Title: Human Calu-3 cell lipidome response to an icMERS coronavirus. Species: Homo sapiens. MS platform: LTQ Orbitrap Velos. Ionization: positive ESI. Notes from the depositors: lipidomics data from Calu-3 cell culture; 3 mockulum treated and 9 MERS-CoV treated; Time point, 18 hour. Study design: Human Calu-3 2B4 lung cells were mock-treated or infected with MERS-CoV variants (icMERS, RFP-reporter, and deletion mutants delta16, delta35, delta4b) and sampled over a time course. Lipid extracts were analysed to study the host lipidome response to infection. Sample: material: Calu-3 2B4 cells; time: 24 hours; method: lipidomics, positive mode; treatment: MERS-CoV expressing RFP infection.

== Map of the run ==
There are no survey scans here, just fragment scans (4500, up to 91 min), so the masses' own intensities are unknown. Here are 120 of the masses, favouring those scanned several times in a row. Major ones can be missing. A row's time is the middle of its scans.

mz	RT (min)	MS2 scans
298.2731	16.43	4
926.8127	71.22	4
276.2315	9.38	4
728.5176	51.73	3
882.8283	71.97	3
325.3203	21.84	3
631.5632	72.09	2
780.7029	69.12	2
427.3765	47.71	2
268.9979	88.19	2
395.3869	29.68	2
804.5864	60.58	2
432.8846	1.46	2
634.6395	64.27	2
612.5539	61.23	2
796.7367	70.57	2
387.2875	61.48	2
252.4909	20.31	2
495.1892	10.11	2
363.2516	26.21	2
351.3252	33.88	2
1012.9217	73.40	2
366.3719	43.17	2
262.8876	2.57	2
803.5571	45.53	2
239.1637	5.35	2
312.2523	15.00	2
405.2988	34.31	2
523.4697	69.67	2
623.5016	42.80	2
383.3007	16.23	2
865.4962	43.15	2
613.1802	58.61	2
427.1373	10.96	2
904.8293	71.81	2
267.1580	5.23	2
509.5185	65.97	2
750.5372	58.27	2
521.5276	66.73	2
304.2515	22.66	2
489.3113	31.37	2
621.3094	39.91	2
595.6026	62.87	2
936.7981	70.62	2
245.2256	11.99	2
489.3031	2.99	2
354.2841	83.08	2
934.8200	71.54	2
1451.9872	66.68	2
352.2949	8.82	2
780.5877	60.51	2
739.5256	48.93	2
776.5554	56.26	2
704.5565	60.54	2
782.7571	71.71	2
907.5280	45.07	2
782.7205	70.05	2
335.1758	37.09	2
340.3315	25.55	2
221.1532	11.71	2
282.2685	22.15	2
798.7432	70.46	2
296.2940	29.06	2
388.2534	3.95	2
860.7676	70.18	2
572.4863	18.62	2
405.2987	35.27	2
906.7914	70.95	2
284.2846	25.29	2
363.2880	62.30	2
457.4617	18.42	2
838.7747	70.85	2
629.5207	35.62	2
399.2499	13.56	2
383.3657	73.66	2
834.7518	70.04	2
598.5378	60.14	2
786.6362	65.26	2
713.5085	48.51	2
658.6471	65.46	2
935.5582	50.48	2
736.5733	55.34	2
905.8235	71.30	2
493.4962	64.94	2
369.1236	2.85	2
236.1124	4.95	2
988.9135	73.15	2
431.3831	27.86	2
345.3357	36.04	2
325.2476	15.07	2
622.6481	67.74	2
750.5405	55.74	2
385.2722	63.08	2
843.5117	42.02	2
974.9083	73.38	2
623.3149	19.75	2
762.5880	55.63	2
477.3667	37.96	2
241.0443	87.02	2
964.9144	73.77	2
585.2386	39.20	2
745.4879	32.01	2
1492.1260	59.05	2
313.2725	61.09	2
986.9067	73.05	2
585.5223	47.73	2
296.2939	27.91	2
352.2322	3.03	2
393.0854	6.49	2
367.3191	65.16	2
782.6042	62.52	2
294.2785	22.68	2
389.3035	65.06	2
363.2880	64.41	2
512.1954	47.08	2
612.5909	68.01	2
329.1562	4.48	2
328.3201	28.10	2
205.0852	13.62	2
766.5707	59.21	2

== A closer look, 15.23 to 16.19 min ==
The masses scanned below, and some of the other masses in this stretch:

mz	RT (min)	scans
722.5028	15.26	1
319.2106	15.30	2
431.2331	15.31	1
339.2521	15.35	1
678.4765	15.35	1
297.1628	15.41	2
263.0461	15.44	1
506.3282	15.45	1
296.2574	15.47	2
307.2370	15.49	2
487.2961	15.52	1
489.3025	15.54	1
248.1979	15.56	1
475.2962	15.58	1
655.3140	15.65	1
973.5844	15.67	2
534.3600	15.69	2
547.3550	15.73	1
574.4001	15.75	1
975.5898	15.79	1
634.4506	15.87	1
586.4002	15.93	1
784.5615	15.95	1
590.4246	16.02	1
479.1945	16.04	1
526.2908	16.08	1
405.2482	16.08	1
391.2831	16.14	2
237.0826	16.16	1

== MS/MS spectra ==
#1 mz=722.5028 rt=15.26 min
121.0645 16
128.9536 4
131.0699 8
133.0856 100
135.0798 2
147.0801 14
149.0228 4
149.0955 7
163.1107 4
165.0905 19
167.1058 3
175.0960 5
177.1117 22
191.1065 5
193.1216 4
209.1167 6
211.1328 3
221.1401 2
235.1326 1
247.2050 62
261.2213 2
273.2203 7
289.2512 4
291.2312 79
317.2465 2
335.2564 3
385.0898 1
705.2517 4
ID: Tentatively CCCCCCCCCc1ccc(OCCOCCOCCOCCOCCOCCOCCOCCOCCOCCOCCO)cc1 or a related isomer (C37H68O12, [M+NH4]+). (p = 0.53). Class: Phenol ethers.
Peak assignments: 291.2312 C19H31O2+ | 273.2203 C19H29O+ | 247.2050 C17H27O+ | 209.1167 C12H17O3+ | 193.1216 C12H17O2+ | 191.1065 C12H15O2+ | 177.1117 C8H17O4+ | 175.0960 C8H15O4+ | 165.0905 C10H13O2+ | 163.1107 C11H15O+ | 149.0955 C10H13O+ | 147.0801 C10H11O+ | 133.0856 C6H13O3+ | 131.0699 C6H11O3+ | 121.0645 C8H9O+
Possible structures for C37H68O12 [M+NH4]+ (probability): CCCCCCCCCc1ccc(OCCOCCOCCOCCOCCOCCOCCOCCOCCOCCOCCO)cc1: 39% | CCCCCCC(C)(C)c1ccc(OCCOCCOCCOCCOCCOCCOCCOCCOCCOCCOCCO)cc1: 5% | CCC(C)CCC(CC)c1ccc(OCCOCCOCCOCCOCCOCCOCCOCCOCCOCCOCCO)cc1: 5% | CCCCCC(C)(CC)c1ccc(OCCOCCOCCOCCOCCOCCOCCOCCOCCOCCOCCO)cc1: 4% | other: 47%

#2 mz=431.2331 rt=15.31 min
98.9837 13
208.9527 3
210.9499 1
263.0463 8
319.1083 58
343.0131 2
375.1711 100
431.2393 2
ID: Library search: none. Ranked ion formulas (unconfirmed): C25H36O4P+ 0.34. Losses from the precursor: C4H8 to 375.1711.

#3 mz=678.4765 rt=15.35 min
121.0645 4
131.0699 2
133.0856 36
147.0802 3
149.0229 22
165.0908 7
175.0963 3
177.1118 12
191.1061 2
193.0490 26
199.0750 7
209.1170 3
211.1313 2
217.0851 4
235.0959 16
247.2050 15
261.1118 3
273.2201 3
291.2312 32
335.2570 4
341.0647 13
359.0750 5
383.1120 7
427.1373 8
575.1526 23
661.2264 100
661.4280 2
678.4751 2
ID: The ion is C35H68NO11+. (p = 0.93). Class: Phenol ethers.
Peak assignments: 678.4751 C35H68NO11+ precursor | 291.2312 C19H31O2+ | 247.2050 C17H27O+ | 235.0959 C13H15O4+ | 199.0750 C13H11O2+ | 193.0490 C10H9O4+ | 177.1118 C8H17O4+ | 165.0908 C10H13O2+ | 149.0229 C8H5O3+ | 133.0856 C6H13O3+ | 121.0645 C8H9O+

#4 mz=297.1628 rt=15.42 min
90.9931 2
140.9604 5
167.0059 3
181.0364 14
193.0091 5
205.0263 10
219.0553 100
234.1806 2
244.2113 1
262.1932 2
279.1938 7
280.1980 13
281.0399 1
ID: The ion is C23H21+. A better scan would help confirm this. Some main peaks are unassigned, so the spectrum may be mixed.

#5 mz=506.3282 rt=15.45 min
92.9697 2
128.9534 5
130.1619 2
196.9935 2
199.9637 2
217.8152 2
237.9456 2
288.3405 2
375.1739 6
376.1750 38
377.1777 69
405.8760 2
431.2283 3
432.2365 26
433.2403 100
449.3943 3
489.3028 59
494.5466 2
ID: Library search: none. No formula scored well. Losses from the precursor: NH3 to 489.3028.

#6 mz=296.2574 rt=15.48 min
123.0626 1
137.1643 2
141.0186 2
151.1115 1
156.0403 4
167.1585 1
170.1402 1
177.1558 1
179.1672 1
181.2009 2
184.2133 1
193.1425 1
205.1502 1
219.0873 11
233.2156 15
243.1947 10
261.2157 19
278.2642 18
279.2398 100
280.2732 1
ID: The ion is C18H34NO2+. A better scan would help confirm this. Some main peaks are unassigned, so the spectrum may be mixed.

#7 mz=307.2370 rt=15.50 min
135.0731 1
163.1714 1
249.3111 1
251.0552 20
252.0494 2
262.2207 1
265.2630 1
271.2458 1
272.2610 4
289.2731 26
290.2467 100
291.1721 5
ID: Tentative composition C18H31N2O2+. Some main peaks are unassigned, so the spectrum may be mixed.

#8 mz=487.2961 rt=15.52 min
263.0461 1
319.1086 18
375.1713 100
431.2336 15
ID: Tentatively CC(C)(C)c1cc2c(c(C(C)(C)C)c1)OP(=O)(O)Oc1c(cc(C(C)(C)C)cc1C(C)(C)C)C2 (C29H43O4P, [M+H]+). (p = 0.54). Class: Organic phosphoric acids and derivatives.
Peak assignments: 431.2336 C25H36O4P+ | 375.1713 C21H28O4P+ | 319.1086 C17H20O4P+
Possible structures for C29H43O4P [M+H]+ (probability): CC(C)(C)c1cc2c(c(C(C)(C)C)c1)OP(=O)(O)Oc1c(cc(C(C)(C)C)cc1C(C)(C)C)C2: 54% | CC(C)(C)c1ccc2c(C(C)(C)C)c1Cc1c(C(C)(C)C)ccc(c1C(C)(C)C)OP(=O)(O)O2: 4% | COP1(=O)Oc2c(cc(C(C)(C)C)cc2C(C)(C)C)-c2cc(C(C)(C)C)cc(C(C)(C)C)c2O1: 4% | CC(C)(C)c1cc2c(c(C(C)(C)C)c1)Cc1c(cc(C(C)(C)C)cc1C(C)(C)C)OP(=O)(O)O2: 4% | other: 34%

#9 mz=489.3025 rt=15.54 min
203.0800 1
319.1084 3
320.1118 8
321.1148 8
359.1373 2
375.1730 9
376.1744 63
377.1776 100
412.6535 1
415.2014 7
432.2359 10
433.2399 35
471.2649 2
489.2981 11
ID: Tentative composition C29H44O4P+. What was isolated is the M+2 isotope of that ion.

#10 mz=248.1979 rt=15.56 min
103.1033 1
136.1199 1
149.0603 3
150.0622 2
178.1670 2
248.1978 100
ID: The ion is C14H27NNaO+. Another ion of the same compound would help confirm this.

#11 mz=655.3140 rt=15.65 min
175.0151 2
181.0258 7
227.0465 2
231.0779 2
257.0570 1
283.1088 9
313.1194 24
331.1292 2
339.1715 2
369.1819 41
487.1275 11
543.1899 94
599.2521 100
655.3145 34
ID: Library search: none. Ranked ion formulas (unconfirmed): C40H44N2NaO5+ 0.19. Losses from the precursor: C4H8 to 599.2521.

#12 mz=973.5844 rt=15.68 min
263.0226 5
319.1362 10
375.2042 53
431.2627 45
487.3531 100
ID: Tentative composition C58H87O8P2+. A better scan would help confirm this. (p = 0.82).
Peak assignments: 487.3531 C27H52O5P+ | 375.2042 C15H37O6P2+ | 263.0226 C9H13O5P2+

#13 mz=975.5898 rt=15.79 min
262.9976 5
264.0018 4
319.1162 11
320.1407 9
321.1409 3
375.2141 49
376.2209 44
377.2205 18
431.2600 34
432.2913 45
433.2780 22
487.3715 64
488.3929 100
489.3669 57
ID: Tentative composition C58H87O8P2+. What was isolated is the M+2 isotope of that ion.

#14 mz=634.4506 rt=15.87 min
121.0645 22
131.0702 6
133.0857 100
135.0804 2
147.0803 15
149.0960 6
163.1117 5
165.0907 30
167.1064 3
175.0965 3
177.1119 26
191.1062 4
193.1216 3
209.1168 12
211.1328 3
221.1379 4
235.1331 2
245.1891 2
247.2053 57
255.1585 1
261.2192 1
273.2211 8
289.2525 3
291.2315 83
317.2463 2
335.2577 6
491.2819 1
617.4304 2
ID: Tentatively Nonoxynol-9, CCCCCCCCCc1ccc(OCCOCCOCCOCCOCCOCCOCCOCCOCCO)cc1 (C33H60O10, [M+NH4]+). (p = 0.52). Class: Phenol ethers.
Peak assignments: 335.2577 C21H35O3+ | 291.2315 C19H31O2+ | 273.2211 C19H29O+ | 247.2053 C17H27O+ | 209.1168 C12H17O3+ | 191.1062 C12H15O2+ | 177.1119 C8H17O4+ | 165.0907 C10H13O2+ | 163.1117 C11H15O+ | 149.0960 C10H13O+ | 147.0803 C10H11O+ | 133.0857 C6H13O3+ | 131.0702 C6H11O3+ | 121.0645 C8H9O+
Possible structures for C33H60O10 [M+NH4]+ (probability): Nonoxynol-9, CCCCCCCCCc1ccc(OCCOCCOCCOCCOCCOCCOCCOCCOCCO)cc1: 52% | CCC(C)CCC(CC)c1ccc(OCCOCCOCCOCCOCCOCCOCCOCCOCCO)cc1: 7% | CCC(C)CC(C)(CC)c1ccc(OCCOCCOCCOCCOCCOCCOCCOCCOCCO)cc1: 6% | CCCCCCC(C)(C)c1ccc(OCCOCCOCCOCCOCCOCCOCCOCCOCCO)cc1: 5% | other: 30%

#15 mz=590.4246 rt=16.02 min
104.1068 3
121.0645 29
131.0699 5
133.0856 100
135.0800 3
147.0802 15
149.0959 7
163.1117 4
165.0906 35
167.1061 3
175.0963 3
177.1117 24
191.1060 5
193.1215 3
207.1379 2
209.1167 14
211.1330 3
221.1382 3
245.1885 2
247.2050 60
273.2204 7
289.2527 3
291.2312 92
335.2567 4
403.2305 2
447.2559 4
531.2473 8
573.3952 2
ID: Tentatively CCCCCCCCCc1ccc(OCCOCCOCCOCCOCCOCCOCCOCCO)cc1 or a related isomer (C31H56O9, [M+NH4]+). (p = 0.52). Class: Phenol ethers.
Peak assignments: 291.2312 C19H31O2+ | 273.2204 C19H29O+ | 247.2050 C17H27O+ | 209.1167 C12H17O3+ | 191.1060 C12H15O2+ | 165.0906 C10H13O2+ | 149.0959 C10H13O+ | 147.0802 C10H11O+ | 131.0699 C6H11O3+ | 121.0645 C8H9O+
Possible structures for C31H56O9 [M+NH4]+ (probability): CCCCCCCCCc1ccc(OCCOCCOCCOCCOCCOCCOCCOCCO)cc1: 40% | CCCCCCC(C)(C)c1ccc(OCCOCCOCCOCCOCCOCCOCCOCCO)cc1: 8% | CCCCC(CCCC)c1ccc(OCCOCCOCCOCCOCCOCCOCCOCCO)cc1: 4% | CCC(C)CCC(CC)c1ccc(OCCOCCOCCOCCOCCOCCOCCOCCO)cc1: 4% | other: 44%

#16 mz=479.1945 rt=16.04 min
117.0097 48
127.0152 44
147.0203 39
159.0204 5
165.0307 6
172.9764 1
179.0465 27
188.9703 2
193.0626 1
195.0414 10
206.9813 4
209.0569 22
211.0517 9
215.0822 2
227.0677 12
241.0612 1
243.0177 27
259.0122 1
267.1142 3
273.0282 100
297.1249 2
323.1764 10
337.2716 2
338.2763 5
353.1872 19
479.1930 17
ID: C21H37O8P2+; most likely C21H36O8P2 as [M+H]+. No structure assigned. (p = 0.81).
Peak assignments: 479.1930 C21H37O8P2+ precursor | 353.1872 C19H30O4P+ | 323.1764 C18H28O3P+ | 273.0282 C7H15O7P2+ | 243.0177 C6H13O6P2+ | 211.0517 C10H12O3P+ | 209.0569 C7H14O5P+ | 206.9813 C2H9O7P2+ | 195.0414 C6H12O5P+ | 179.0465 C6H12O4P+ | 165.0307 C5H10O4P+ | 159.0204 C6H8O3P+ | 147.0203 C5H8O3P+ | 127.0152 C2H8O4P+
Possible structures for C21H36O8P2 [M+H]+ (probability): COP(=O)(OC)OCC1(CO)COP(Oc2ccc(C(C)(C)C)cc2C(C)(C)C)OC1 (in silico): 13% | other: 87%

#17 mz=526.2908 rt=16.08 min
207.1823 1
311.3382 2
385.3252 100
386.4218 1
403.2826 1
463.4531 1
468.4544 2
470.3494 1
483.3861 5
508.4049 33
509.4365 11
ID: The ion is C27H45NO7P+. A better scan would help confirm this. Some main peaks are unassigned, so the spectrum may be mixed.

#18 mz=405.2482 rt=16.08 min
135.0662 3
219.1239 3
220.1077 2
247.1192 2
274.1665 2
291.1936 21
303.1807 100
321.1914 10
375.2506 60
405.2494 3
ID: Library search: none. Ranked ion formulas (unconfirmed): C21H33N4O4+ 0.34.

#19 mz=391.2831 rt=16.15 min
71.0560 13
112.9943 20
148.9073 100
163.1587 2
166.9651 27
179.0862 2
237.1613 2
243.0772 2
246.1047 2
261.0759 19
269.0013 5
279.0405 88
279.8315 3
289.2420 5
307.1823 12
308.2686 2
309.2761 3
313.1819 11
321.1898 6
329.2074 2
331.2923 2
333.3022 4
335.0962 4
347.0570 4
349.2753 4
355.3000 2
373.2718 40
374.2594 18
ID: Tentative composition C24H39O4+. Some main peaks are unassigned, so the spectrum may be mixed.

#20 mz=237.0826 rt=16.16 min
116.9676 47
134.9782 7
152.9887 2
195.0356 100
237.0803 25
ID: Reads as inorganic or metal-containing ion. (p = 0.93)

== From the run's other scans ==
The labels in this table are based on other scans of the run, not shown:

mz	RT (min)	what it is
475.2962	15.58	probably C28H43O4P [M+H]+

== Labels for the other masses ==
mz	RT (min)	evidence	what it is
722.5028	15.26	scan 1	tentatively CCCCCCCCCc1ccc(OCCOCCOCCOCCOCCOCCOCCOCCOCCOCCOCCO)cc1 or an isomer, C37H68O12 [M+NH4]+, usually a lab contaminant
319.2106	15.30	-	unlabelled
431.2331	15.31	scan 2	unlabelled
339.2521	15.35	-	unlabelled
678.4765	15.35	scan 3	C35H68NO11+
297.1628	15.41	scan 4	probably C23H21+ (the spectrum may be mixed)
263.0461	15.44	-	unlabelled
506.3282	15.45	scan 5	unlabelled
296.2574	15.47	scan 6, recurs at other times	probably C18H34NO2+ (the spectrum may be mixed) (perhaps background, or a peak's tail)
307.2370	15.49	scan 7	tentatively C18H31N2O2+ (the spectrum may be mixed)
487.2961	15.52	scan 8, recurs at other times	tentatively CC(C)(C)c1cc2c(c(C(C)(C)C)c1)OP(=O)(O)Oc1c(cc(C(C)(C)C)cc1C(C)(C)C)C2, C29H43O4P [M+H]+, usually a lab contaminant (perhaps background, or a peak's tail)
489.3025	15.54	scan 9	perhaps an isotope peak of C29H44O4P+
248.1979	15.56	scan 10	probably C14H27NNaO+
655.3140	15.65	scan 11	unlabelled
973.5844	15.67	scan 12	tentatively C58H87O8P2+
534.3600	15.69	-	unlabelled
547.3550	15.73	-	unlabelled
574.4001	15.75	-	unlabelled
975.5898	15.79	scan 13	perhaps an isotope peak of C58H87O8P2+
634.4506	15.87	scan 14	tentatively Nonoxynol-9, C33H60O10 [M+NH4]+, usually a lab contaminant
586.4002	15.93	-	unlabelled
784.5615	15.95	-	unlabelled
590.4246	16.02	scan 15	tentatively CCCCCCCCCc1ccc(OCCOCCOCCOCCOCCOCCOCCOCCO)cc1 or an isomer, C31H56O9 [M+NH4]+, usually a lab contaminant
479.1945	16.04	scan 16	probably C21H36O8P2 [M+H]+
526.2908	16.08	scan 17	probably C27H45NO7P+ (the spectrum may be mixed)
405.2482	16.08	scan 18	unlabelled
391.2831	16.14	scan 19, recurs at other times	tentatively C24H39O4+ (the spectrum may be mixed) (perhaps background, or a peak's tail)
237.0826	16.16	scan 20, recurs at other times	probably an inorganic or metal-containing ion (perhaps background, or a peak's tail)